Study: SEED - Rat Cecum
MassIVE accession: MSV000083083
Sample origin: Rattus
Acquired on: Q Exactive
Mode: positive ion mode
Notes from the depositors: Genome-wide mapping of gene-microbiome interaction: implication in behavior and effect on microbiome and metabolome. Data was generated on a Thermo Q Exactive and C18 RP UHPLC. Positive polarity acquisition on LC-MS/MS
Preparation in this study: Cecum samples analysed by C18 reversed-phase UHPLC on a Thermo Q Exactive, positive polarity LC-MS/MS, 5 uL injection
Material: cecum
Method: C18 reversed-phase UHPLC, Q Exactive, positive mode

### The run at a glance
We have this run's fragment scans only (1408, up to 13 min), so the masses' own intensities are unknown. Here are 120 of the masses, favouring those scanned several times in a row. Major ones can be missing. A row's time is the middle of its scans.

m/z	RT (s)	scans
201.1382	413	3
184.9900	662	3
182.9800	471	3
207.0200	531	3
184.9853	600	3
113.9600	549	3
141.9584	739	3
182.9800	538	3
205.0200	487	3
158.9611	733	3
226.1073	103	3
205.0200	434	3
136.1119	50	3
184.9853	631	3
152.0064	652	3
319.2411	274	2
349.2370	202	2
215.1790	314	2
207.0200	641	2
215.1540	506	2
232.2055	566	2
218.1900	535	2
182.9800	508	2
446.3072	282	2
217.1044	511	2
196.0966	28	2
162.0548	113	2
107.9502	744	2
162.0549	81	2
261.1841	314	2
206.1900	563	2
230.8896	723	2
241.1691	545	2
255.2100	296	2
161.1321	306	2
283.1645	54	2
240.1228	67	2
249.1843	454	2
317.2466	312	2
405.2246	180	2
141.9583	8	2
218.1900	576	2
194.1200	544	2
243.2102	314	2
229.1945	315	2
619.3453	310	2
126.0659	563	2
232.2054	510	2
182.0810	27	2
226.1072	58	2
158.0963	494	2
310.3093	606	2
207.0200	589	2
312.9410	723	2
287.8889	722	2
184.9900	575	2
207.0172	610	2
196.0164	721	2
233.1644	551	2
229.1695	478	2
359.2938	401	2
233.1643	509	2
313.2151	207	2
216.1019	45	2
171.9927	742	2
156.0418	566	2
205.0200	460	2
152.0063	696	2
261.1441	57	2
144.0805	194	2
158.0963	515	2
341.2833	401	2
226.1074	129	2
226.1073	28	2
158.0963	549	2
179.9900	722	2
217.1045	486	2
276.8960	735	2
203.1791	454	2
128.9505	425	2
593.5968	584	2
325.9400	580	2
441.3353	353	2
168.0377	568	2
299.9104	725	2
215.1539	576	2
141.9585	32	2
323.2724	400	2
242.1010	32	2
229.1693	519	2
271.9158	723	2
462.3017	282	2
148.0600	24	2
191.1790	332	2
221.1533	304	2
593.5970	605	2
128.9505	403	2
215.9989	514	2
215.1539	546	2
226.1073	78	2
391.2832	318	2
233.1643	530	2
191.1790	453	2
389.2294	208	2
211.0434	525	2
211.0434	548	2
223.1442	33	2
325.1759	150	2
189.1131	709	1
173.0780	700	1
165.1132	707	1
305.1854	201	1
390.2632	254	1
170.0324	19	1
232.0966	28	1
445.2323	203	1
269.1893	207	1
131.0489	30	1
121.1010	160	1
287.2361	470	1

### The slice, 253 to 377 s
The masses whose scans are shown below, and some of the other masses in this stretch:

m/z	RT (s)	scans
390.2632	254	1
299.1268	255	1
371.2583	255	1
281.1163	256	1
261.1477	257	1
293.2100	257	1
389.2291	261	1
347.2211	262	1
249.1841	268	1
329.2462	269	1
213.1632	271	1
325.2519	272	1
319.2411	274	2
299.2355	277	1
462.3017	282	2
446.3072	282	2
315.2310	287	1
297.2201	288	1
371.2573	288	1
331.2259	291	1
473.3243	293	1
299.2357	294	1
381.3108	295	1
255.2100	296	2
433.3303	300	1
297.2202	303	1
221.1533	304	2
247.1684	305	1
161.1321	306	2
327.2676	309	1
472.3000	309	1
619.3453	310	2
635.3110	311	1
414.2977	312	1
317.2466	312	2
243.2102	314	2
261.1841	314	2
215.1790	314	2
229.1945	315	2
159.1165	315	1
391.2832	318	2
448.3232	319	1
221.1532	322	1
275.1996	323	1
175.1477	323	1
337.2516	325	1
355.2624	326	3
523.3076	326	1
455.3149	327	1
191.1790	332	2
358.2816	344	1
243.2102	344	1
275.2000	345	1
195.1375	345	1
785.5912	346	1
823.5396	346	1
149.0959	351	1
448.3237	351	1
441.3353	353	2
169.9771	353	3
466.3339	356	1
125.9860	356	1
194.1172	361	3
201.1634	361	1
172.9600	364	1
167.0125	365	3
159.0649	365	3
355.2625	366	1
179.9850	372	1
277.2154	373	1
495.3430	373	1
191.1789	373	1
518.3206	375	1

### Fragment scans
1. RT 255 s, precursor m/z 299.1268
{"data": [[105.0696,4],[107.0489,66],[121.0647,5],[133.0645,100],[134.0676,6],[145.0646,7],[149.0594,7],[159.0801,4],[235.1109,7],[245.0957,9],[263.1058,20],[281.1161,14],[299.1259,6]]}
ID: C18H18O4, seen as [M+H]+. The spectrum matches Enterolactone, O=C1OCC(Cc2cccc(O)c2)C1Cc1cccc(O)c1 (MSI level 2).
Annotated peaks: 105.0696 = C8H9+ | 107.0489 = C7H7O+ (*Cc1cccc(O)c1) | 121.0647 = C8H9O+ | 133.0645 = C9H9O+ | 145.0646 = C10H9O+ | 149.0594 = C9H9O2+ | 159.0801 = C11H11O+ | 235.1109 = C17H15O+ | 245.0957 = C18H13O+ | 263.1058 = C18H15O2+ | 281.1161 = C18H17O3+ | 299.1259 = C18H19O4+ precursor

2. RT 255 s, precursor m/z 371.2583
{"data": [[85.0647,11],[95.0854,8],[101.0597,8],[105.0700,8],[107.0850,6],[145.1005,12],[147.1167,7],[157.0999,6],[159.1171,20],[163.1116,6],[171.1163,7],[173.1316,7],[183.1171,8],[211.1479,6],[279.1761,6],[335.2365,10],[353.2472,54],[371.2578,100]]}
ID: C24H35O3+; most likely C24H38O5 as [M+H-2H2O]+. No structure assigned.
Candidates for C24H38O5 [M+H-2H2O]+, with the chance of each: CC(CCC(=O)O)C1CCC2C3C(=CC(O)C12C)C1(C)CCC(O)CC1CC3O 12% | CC(CCC(=O)O)C1CCC2C3C(=O)C(O)C4CC(O)CCC4(C)C3CCC12C 10% | CC(CCC(=O)O)C1CCC2C3C(O)C=C4CC(O)CCC4(C)C3C(O)CC12C 3% | none of these 75%
Annotated peaks: 85.0647 = C5H9O+ | 95.0854 = C7H11+ | 101.0597 = C5H9O2+ | 105.0700 = C8H9+ | 107.0850 = C8H11+ | 145.1005 = C11H13+ | 147.1167 = C11H15+ | 159.1171 = C12H15+ | 163.1116 = C11H15O+ | 171.1163 = C13H15+ | 173.1316 = C13H17+ | 183.1171 = C14H15+ | 211.1479 = C16H19+ | 335.2365 = C24H31O+ | 353.2472 = C24H33O2+ | 371.2578 = C24H35O3+ precursor

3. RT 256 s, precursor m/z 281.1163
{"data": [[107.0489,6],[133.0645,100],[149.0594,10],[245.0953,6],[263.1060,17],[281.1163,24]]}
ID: Comes out with scan 1, and together they fit one molecule, C18H18O4, as [M+H]+ there and [M+H-H2O]+ here. That would make the ion C18H17O3+.
Annotated peaks: 107.0489 = C7H7O+ | 133.0645 = C9H9O+ | 149.0594 = C9H9O2+ | 245.0953 = C18H13O+ | 263.1060 = C18H15O2+ | 281.1163 = C18H17O3+ precursor

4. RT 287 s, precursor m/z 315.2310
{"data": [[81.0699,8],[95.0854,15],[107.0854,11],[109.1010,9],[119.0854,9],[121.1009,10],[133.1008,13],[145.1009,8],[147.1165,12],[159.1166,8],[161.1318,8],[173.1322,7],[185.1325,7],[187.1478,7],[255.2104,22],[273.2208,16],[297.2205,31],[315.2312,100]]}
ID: Ion formula C21H31O2+; adduct and structure open.
Annotated peaks: 81.0699 = C6H9+ | 95.0854 = C7H11+ | 107.0854 = C8H11+ | 109.1010 = C8H13+ | 119.0854 = C9H11+ | 121.1009 = C9H13+ | 133.1008 = C10H13+ | 145.1009 = C11H13+ | 147.1165 = C11H15+ | 159.1166 = C12H15+ | 161.1318 = C12H17+ | 173.1322 = C13H17+ | 185.1325 = C14H17+ | 187.1478 = C14H19+ | 255.2104 = C19H27+ | 273.2208 = C19H29O+ | 297.2205 = C21H29O+ | 315.2312 = C21H31O2+ precursor

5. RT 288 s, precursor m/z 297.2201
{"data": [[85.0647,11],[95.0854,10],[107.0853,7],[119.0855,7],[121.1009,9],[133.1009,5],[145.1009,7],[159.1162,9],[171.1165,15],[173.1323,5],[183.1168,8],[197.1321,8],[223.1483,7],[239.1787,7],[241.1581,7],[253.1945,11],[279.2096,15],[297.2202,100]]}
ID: Ion formula C21H29O+; adduct and structure open.
Annotated peaks: 85.0647 = C5H9O+ | 95.0854 = C7H11+ | 107.0853 = C8H11+ | 119.0855 = C9H11+ | 121.1009 = C9H13+ | 133.1009 = C10H13+ | 145.1009 = C11H13+ | 159.1162 = C12H15+ | 171.1165 = C13H15+ | 173.1323 = C13H17+ | 183.1168 = C14H15+ | 197.1321 = C15H17+ | 223.1483 = C17H19+ | 239.1787 = C18H23+ | 241.1581 = C17H21O+ | 253.1945 = C19H25+ | 279.2096 = C21H27+ | 297.2202 = C21H29O+ precursor

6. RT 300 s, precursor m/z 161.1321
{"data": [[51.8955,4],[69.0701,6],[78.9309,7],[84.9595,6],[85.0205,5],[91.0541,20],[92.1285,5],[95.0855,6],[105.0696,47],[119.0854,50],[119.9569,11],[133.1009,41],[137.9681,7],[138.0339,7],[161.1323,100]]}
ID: Ion formula C12H17+; adduct and structure open.
Candidates for C12H18O [M+H-H2O]+, with the chance of each: CC1(C)C2CC=C(C3(O)CC3)C1C2 6% | 2-ethenyl-6-ethylidenebicyclo[2.2.2]octan-2-ol, C=CC1(O)CC2CCC1C(=CC)C2 6% | none of these 88%
Annotated peaks: 69.0701 = C5H9+ | 91.0541 = C7H7+ | 95.0855 = C7H11+ | 105.0696 = C8H9+ | 119.0854 = C9H11+ | 133.1009 = C10H13+ | 161.1323 = C12H17+ precursor

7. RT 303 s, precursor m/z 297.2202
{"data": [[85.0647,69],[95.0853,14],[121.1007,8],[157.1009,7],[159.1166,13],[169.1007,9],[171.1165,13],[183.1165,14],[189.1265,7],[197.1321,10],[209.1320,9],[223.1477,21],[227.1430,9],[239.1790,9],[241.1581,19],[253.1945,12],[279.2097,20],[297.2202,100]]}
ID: Ion formula C21H29O+; adduct and structure open.
Annotated peaks: 85.0647 = C5H9O+ | 95.0853 = C7H11+ | 121.1007 = C9H13+ | 157.1009 = C12H13+ | 159.1166 = C12H15+ | 169.1007 = C13H13+ | 171.1165 = C13H15+ | 183.1165 = C14H15+ | 189.1265 = C13H17O+ | 197.1321 = C15H17+ | 209.1320 = C16H17+ | 223.1477 = C17H19+ | 227.1430 = C16H19O+ | 239.1790 = C18H23+ | 241.1581 = C17H21O+ | 253.1945 = C19H25+ | 279.2097 = C21H27+ | 297.2202 = C21H29O+ precursor

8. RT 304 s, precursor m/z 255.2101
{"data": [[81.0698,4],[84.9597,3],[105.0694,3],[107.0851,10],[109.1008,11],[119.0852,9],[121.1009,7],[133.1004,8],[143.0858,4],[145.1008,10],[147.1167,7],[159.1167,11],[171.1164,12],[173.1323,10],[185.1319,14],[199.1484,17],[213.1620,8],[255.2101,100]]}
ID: Ion formula C19H27+; adduct and structure open. Possibly formed in the source.
Annotated peaks: 81.0698 = C6H9+ | 105.0694 = C8H9+ | 107.0851 = C8H11+ | 109.1008 = C8H13+ | 119.0852 = C9H11+ | 121.1009 = C9H13+ | 133.1004 = C10H13+ | 143.0858 = C11H11+ | 145.1008 = C11H13+ | 147.1167 = C11H15+ | 159.1167 = C12H15+ | 171.1164 = C13H15+ | 173.1323 = C13H17+ | 185.1319 = C14H17+ | 199.1484 = C15H19+ | 255.2101 = C19H27+ precursor

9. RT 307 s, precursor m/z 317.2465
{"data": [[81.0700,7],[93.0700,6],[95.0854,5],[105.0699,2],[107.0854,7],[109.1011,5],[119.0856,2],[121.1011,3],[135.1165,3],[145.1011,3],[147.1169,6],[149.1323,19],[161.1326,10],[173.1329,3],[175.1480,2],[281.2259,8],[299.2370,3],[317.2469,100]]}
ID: C21H33O2+; most likely C21H32O2 as [M+H]+. No structure assigned.
Annotated peaks: 81.0700 = C6H9+ | 93.0700 = C7H9+ | 95.0854 = C7H11+ | 105.0699 = C8H9+ | 107.0854 = C8H11+ | 109.1011 = C8H13+ | 119.0856 = C9H11+ | 121.1011 = C9H13+ | 135.1165 = C10H15+ | 145.1011 = C11H13+ | 147.1169 = C11H15+ | 149.1323 = C11H17+ | 161.1326 = C12H17+ | 173.1329 = C13H17+ | 175.1480 = C13H19+ | 281.2259 = C21H29+ | 299.2370 = C21H31O+ | 317.2469 = C21H33O2+ precursor

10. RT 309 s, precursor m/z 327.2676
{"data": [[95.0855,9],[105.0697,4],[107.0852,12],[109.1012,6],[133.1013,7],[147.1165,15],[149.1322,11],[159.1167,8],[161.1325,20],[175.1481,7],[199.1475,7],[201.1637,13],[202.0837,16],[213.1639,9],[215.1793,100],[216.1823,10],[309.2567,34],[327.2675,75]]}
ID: Ion formula C23H35O+; adduct and structure open.
Candidates for C23H34O [M+H]+, with the chance of each: C=C1C=CCC23CCC4C(CCC5CC(O)CCC54C)C2CCC13 7% | C#CC(C)C1CCC2C3CC=C4CC(O)CCC4(C)C3CCC12C 6% | CC1CC(O)CC2CCC3=C4CCC5CCCCC5C4=CCC3C12 3% | none of these 84%
Annotated peaks: 95.0855 = C7H11+ | 105.0697 = C8H9+ | 107.0852 = C8H11+ | 109.1012 = C8H13+ | 133.1013 = C10H13+ | 147.1165 = C11H15+ | 149.1322 = C11H17+ | 159.1167 = C12H15+ | 161.1325 = C12H17+ | 175.1481 = C13H19+ | 199.1475 = C15H19+ | 201.1637 = C15H21+ | 213.1639 = C16H21+ | 215.1793 = C16H23+ | 309.2567 = C23H33+ | 327.2675 = C23H35O+ precursor

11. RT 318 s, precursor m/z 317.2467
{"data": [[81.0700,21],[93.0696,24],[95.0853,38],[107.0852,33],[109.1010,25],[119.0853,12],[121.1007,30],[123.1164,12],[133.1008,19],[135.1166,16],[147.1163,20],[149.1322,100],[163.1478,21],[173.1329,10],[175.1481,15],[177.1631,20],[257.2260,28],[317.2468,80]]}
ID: Ion formula C21H33O2+; adduct and structure open.
Annotated peaks: 81.0700 = C6H9+ | 93.0696 = C7H9+ | 95.0853 = C7H11+ | 107.0852 = C8H11+ | 109.1010 = C8H13+ | 119.0853 = C9H11+ | 121.1007 = C9H13+ | 123.1164 = C9H15+ | 133.1008 = C10H13+ | 135.1166 = C10H15+ | 147.1163 = C11H15+ | 149.1322 = C11H17+ | 163.1478 = C12H19+ | 173.1329 = C13H17+ | 175.1481 = C13H19+ | 177.1631 = C13H21+ | 257.2260 = C19H29+ | 317.2468 = C21H33O2+ precursor

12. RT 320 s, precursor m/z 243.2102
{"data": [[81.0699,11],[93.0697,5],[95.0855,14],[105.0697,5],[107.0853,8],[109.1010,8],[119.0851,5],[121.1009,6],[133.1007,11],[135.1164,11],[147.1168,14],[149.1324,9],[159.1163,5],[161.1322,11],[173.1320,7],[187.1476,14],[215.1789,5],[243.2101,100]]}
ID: Ion formula C18H27+; adduct and structure open.
Annotated peaks: 81.0699 = C6H9+ | 93.0697 = C7H9+ | 95.0855 = C7H11+ | 105.0697 = C8H9+ | 107.0853 = C8H11+ | 109.1010 = C8H13+ | 119.0851 = C9H11+ | 121.1009 = C9H13+ | 133.1007 = C10H13+ | 135.1164 = C10H15+ | 147.1168 = C11H15+ | 149.1324 = C11H17+ | 159.1163 = C12H15+ | 161.1322 = C12H17+ | 173.1320 = C13H17+ | 187.1476 = C14H19+ | 215.1789 = C16H23+ | 243.2101 = C18H27+ precursor

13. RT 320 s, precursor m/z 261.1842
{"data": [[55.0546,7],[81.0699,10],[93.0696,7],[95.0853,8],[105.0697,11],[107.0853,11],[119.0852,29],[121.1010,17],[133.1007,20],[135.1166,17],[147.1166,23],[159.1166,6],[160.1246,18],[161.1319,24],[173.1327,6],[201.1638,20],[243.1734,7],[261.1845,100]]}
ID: Ion formula C17H25O2+; adduct and structure open.
Annotated peaks: 55.0546 = C4H7+ | 81.0699 = C6H9+ | 93.0696 = C7H9+ | 95.0853 = C7H11+ | 105.0697 = C8H9+ | 107.0853 = C8H11+ | 119.0852 = C9H11+ | 121.1010 = C9H13+ | 133.1007 = C10H13+ | 135.1166 = C10H15+ | 147.1166 = C11H15+ | 159.1166 = C12H15+ | 160.1246 = C12H16+• | 161.1319 = C12H17+ | 173.1327 = C13H17+ | 201.1638 = C15H21+ | 243.1734 = C17H23O+ | 261.1845 = C17H25O2+ precursor

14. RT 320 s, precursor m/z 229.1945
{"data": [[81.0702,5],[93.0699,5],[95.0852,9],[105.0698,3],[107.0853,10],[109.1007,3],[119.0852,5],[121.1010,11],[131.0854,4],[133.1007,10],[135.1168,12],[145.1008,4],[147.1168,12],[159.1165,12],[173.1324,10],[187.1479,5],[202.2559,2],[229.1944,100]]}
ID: Ion formula C17H25+; adduct and structure open.
Annotated peaks: 81.0702 = C6H9+ | 93.0699 = C7H9+ | 95.0852 = C7H11+ | 105.0698 = C8H9+ | 107.0853 = C8H11+ | 109.1007 = C8H13+ | 119.0852 = C9H11+ | 121.1010 = C9H13+ | 131.0854 = C10H11+ | 133.1007 = C10H13+ | 135.1168 = C10H15+ | 145.1008 = C11H13+ | 147.1168 = C11H15+ | 159.1165 = C12H15+ | 173.1324 = C13H17+ | 187.1479 = C14H19+ | 229.1944 = C17H25+ precursor

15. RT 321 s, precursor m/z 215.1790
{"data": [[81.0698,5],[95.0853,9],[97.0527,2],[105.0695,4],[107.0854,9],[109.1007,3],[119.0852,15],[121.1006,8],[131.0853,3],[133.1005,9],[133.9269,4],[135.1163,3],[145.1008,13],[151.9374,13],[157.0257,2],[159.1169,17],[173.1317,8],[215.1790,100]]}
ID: Ion formula C16H23+; adduct and structure open.
Annotated peaks: 81.0698 = C6H9+ | 95.0853 = C7H11+ | 105.0695 = C8H9+ | 107.0854 = C8H11+ | 109.1007 = C8H13+ | 119.0852 = C9H11+ | 121.1006 = C9H13+ | 131.0853 = C10H11+ | 133.1005 = C10H13+ | 135.1163 = C10H15+ | 145.1008 = C11H13+ | 159.1169 = C12H15+ | 173.1317 = C13H17+ | 215.1790 = C16H23+ precursor

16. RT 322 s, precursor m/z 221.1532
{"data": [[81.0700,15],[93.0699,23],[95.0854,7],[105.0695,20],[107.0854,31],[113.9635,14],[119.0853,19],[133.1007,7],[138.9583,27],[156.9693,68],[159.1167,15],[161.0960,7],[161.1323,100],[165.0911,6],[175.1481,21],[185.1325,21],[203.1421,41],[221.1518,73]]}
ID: C14H21O2+; most likely C14H20O2 as [M+H]+. No structure assigned.
Candidates for C14H20O2 [M+H]+, with the chance of each: C=C1CCCC2(C)CC3OC(=O)CC3CC12 10% | none of these 90%
Annotated peaks: 81.0700 = C6H9+ | 93.0699 = C7H9+ | 95.0854 = C7H11+ | 105.0695 = C8H9+ | 107.0854 = C8H11+ | 119.0853 = C9H11+ | 133.1007 = C10H13+ | 159.1167 = C12H15+ | 161.0960 = C11H13O+ | 161.1323 = C12H17+ | 165.0911 = C10H13O2+ | 175.1481 = C13H19+ | 185.1325 = C14H17+ | 203.1421 = C14H19O+ | 221.1518 = C14H21O2+ precursor

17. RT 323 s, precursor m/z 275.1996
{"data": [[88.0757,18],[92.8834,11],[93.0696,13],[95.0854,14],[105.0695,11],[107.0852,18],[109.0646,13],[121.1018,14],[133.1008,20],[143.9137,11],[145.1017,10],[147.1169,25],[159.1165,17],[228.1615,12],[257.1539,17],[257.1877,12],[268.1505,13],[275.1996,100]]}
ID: Ion formula C18H27O2+; adduct and structure open.
Candidates for C18H26O2 [M+H]+, with the chance of each: Nandrolone, CC12CCC3C4CCC(=O)C=C4CCC3C1CCC2O 43% | CC12CCC3C4CCCC(=O)C4CCC3C1CCC2=O 4% | none of these 53%
Annotated peaks: 93.0696 = C7H9+ | 95.0854 = C7H11+ | 105.0695 = C8H9+ | 107.0852 = C8H11+ | 109.0646 = C7H9O+ | 121.1018 = C9H13+ | 133.1008 = C10H13+ | 145.1017 = C11H13+ | 147.1169 = C11H15+ | 159.1165 = C12H15+ | 275.1996 = C18H27O2+ precursor

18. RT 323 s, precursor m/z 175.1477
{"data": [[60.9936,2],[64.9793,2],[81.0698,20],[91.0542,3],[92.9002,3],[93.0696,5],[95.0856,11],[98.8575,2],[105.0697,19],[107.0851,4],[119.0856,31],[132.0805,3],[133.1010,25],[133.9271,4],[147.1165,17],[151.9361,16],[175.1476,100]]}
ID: Ion formula C13H19+; adduct and structure open.
Annotated peaks: 81.0698 = C6H9+ | 91.0542 = C7H7+ | 93.0696 = C7H9+ | 95.0856 = C7H11+ | 105.0697 = C8H9+ | 107.0851 = C8H11+ | 119.0856 = C9H11+ | 133.1010 = C10H13+ | 147.1165 = C11H15+ | 175.1476 = C13H19+ precursor

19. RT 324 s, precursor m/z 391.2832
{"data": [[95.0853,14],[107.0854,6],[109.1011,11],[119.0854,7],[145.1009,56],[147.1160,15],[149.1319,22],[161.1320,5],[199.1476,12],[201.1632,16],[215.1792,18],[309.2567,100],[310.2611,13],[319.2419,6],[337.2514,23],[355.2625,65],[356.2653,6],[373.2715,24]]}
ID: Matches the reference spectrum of 12-Ketolithocholic acid. Formula C24H38O4, ion [M+H]+, structure CC(CCC(=O)O)C1CCC2C3CCC4CC(O)CCC4(C)C3CC(=O)C12C.
Annotated peaks: 95.0853 = C7H11+ | 107.0854 = C8H11+ | 109.1011 = C8H13+ | 119.0854 = C9H11+ | 145.1009 = C11H13+ | 147.1160 = C11H15+ | 149.1319 = C11H17+ | 161.1320 = C12H17+ | 199.1476 = C15H19+ | 201.1632 = C15H21+ | 215.1792 = C16H23+ | 309.2567 = C23H33+ | 319.2419 = C24H31+ | 337.2514 = C24H33O+ | 355.2625 = C24H35O2+

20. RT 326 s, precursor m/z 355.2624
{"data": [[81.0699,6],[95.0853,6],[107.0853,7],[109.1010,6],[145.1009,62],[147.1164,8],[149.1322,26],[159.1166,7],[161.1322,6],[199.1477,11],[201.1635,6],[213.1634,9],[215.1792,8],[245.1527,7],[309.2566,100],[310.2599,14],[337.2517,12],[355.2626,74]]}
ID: Ion formula C24H35O2+; adduct and structure open. Possibly formed in the source.
Annotated peaks: 81.0699 = C6H9+ | 95.0853 = C7H11+ | 107.0853 = C8H11+ | 109.1010 = C8H13+ | 145.1009 = C11H13+ | 147.1164 = C11H15+ | 149.1322 = C11H17+ | 159.1166 = C12H15+ | 161.1322 = C12H17+ | 199.1477 = C15H19+ | 201.1635 = C15H21+ | 213.1634 = C16H21+ | 215.1792 = C16H23+ | 245.1527 = C16H21O2+ | 309.2566 = C23H33+ | 337.2517 = C24H33O+ | 355.2626 = C24H35O2+ precursor

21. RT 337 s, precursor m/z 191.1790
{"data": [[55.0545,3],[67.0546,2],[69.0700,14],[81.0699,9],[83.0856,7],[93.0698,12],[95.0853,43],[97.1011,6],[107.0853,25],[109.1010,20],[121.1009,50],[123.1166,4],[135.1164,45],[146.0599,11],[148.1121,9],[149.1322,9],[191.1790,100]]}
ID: Ion formula C14H23+; adduct and structure open.
Annotated peaks: 55.0545 = C4H7+ | 67.0546 = C5H7+ | 69.0700 = C5H9+ | 81.0699 = C6H9+ | 83.0856 = C6H11+ | 93.0698 = C7H9+ | 95.0853 = C7H11+ | 97.1011 = C7H13+ | 107.0853 = C8H11+ | 109.1010 = C8H13+ | 121.1009 = C9H13+ | 123.1166 = C9H15+ | 135.1164 = C10H15+ | 149.1322 = C11H17+ | 191.1790 = C14H23+ precursor

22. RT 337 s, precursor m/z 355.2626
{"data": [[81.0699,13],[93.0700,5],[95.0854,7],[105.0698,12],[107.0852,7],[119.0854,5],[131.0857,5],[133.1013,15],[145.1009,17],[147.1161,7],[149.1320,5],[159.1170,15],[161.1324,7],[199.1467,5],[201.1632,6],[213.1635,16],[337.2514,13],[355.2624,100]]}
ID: Ion formula C24H35O2+; adduct and structure open.
Annotated peaks: 81.0699 = C6H9+ | 93.0700 = C7H9+ | 95.0854 = C7H11+ | 105.0698 = C8H9+ | 107.0852 = C8H11+ | 119.0854 = C9H11+ | 131.0857 = C10H11+ | 133.1013 = C10H13+ | 145.1009 = C11H13+ | 147.1161 = C11H15+ | 149.1320 = C11H17+ | 159.1170 = C12H15+ | 161.1324 = C12H17+ | 201.1632 = C15H21+ | 213.1635 = C16H21+ | 337.2514 = C24H33O+ | 355.2624 = C24H35O2+ precursor

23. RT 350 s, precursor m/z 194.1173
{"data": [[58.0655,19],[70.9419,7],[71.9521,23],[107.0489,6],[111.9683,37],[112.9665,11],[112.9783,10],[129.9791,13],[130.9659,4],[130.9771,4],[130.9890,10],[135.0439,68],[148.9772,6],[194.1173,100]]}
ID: C11H16NO2+; most likely C11H16NO2 as [M]+. No structure assigned.

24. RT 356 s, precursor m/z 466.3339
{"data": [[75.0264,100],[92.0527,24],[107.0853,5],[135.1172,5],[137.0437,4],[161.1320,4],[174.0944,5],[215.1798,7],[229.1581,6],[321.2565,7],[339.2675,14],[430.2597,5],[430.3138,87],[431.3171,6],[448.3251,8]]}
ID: Tentatively CSCCNC(=O)CCC(C)C1CCC2C3CCC4CC(O)CCC4(C)C3CC(O)C12C or a related isomer (C27H47NO3S, [M+H]+).
Candidates for C27H47NO3S [M+H]+, with the chance of each: CSCCNC(=O)CCC(C)C1CCC2C3CCC4CC(O)CCC4(C)C3CC(O)C12C 40% | CSCCNC(=O)CCC(C)C1CCC2C3C(O)CC4CC(O)CCC4(C)C3CCC12C 19% | none of these 41%
Annotated peaks: 75.0264 = C3H7S+ | 92.0527 = C3H10NS+ | 107.0853 = C8H11+ | 135.1172 = C10H15+ | 161.1320 = C12H17+ | 174.0944 = C8H16NOS+ | 215.1798 = C16H23+ | 229.1581 = C16H21O+ | 321.2565 = C24H33+ | 339.2675 = C24H35O+ | 430.3138 = C27H44NOS+ | 448.3251 = C27H46NO2S+

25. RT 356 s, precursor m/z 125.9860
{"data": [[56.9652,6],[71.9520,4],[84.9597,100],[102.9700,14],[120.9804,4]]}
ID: Probably not a sample metabolite as such: calcium adduct ion, CaC3H4NO2+.

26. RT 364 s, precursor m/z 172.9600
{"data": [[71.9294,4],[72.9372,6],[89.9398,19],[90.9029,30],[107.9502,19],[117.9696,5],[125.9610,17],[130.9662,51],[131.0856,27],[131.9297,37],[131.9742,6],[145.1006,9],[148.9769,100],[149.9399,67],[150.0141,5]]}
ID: Likely inorganic or metal-containing ion.

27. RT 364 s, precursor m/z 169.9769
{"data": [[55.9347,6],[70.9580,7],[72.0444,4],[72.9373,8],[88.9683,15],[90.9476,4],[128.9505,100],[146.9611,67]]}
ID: Likely inorganic or metal-containing ion.

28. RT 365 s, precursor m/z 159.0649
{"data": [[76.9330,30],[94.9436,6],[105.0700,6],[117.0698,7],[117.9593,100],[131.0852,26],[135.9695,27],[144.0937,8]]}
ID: Likely inorganic or metal-containing ion.

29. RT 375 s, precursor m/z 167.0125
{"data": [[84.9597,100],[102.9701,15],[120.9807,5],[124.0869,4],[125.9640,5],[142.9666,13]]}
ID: Likely inorganic or metal-containing ion.

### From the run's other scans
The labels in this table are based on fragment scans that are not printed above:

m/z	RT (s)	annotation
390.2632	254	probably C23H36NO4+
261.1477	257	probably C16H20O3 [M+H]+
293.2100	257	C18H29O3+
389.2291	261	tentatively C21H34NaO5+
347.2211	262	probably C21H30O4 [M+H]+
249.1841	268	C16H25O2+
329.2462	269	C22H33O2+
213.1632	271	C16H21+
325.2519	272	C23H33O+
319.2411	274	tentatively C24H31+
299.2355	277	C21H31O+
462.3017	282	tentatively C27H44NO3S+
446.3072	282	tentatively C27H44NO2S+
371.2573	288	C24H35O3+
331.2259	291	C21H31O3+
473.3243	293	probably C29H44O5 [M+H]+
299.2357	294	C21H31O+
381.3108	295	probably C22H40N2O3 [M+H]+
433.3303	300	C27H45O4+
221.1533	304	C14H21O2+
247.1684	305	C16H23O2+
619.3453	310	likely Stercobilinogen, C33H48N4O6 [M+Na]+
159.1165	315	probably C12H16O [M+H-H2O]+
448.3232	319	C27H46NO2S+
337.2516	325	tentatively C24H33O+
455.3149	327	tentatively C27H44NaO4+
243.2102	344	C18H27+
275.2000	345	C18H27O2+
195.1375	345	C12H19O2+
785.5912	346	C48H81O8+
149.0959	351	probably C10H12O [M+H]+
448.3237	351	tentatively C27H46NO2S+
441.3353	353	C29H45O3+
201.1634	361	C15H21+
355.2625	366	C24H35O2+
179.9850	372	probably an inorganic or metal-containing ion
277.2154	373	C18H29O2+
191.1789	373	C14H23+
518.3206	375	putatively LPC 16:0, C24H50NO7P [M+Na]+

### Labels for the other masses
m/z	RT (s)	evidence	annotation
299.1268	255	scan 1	putatively Enterolactone, C18H18O4 [M+H]+
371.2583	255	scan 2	probably C24H38O5 [M+H-2H2O]+
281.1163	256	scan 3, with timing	probably [M+H-H2O]+ of the molecule that gives 299.1268 (putatively Enterolactone)
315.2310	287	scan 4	C21H31O2+
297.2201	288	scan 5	C21H29O+
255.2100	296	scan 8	C19H27+
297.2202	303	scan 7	C21H29O+
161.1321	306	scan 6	C12H17+
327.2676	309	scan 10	C23H35O+
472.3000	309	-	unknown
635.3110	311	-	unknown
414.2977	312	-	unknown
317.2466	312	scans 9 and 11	probably C21H32O2 [M+H]+
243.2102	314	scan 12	C18H27+
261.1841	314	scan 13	C17H25O2+
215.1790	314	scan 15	C16H23+
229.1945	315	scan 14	C17H25+
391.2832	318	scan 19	putatively 12-Ketolithocholic acid, C24H38O4 [M+H]+
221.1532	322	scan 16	probably C14H20O2 [M+H]+
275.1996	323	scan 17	C18H27O2+
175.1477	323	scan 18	C13H19+
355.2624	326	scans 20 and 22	C24H35O2+
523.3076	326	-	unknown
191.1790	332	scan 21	C14H23+
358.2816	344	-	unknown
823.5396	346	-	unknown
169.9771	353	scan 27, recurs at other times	probably an inorganic or metal-containing ion (perhaps background, or a peak's tail)
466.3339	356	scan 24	tentatively CSCCNC(=O)CCC(C)C1CCC2C3CCC4CC(O)CCC4(C)C3CC(O)C12C or an isomer, C27H47NO3S [M+H]+
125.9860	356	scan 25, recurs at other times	probably a calcium adduct ion (perhaps background, or a peak's tail)
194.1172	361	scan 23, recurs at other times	probably C11H16NO2 [M]+ (perhaps background, or a peak's tail)
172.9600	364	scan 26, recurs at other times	probably an inorganic or metal-containing ion (perhaps background, or a peak's tail)
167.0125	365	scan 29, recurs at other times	probably an inorganic or metal-containing ion (perhaps background, or a peak's tail)
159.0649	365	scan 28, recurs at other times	probably an inorganic or metal-containing ion (perhaps background, or a peak's tail)
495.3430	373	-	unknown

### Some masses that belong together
- At 255 s, 2 masses probably come from one molecule, putatively Enterolactone (C18H18O4): 299.1268 [M+H]+ and 281.1163 [M+H-H2O]+.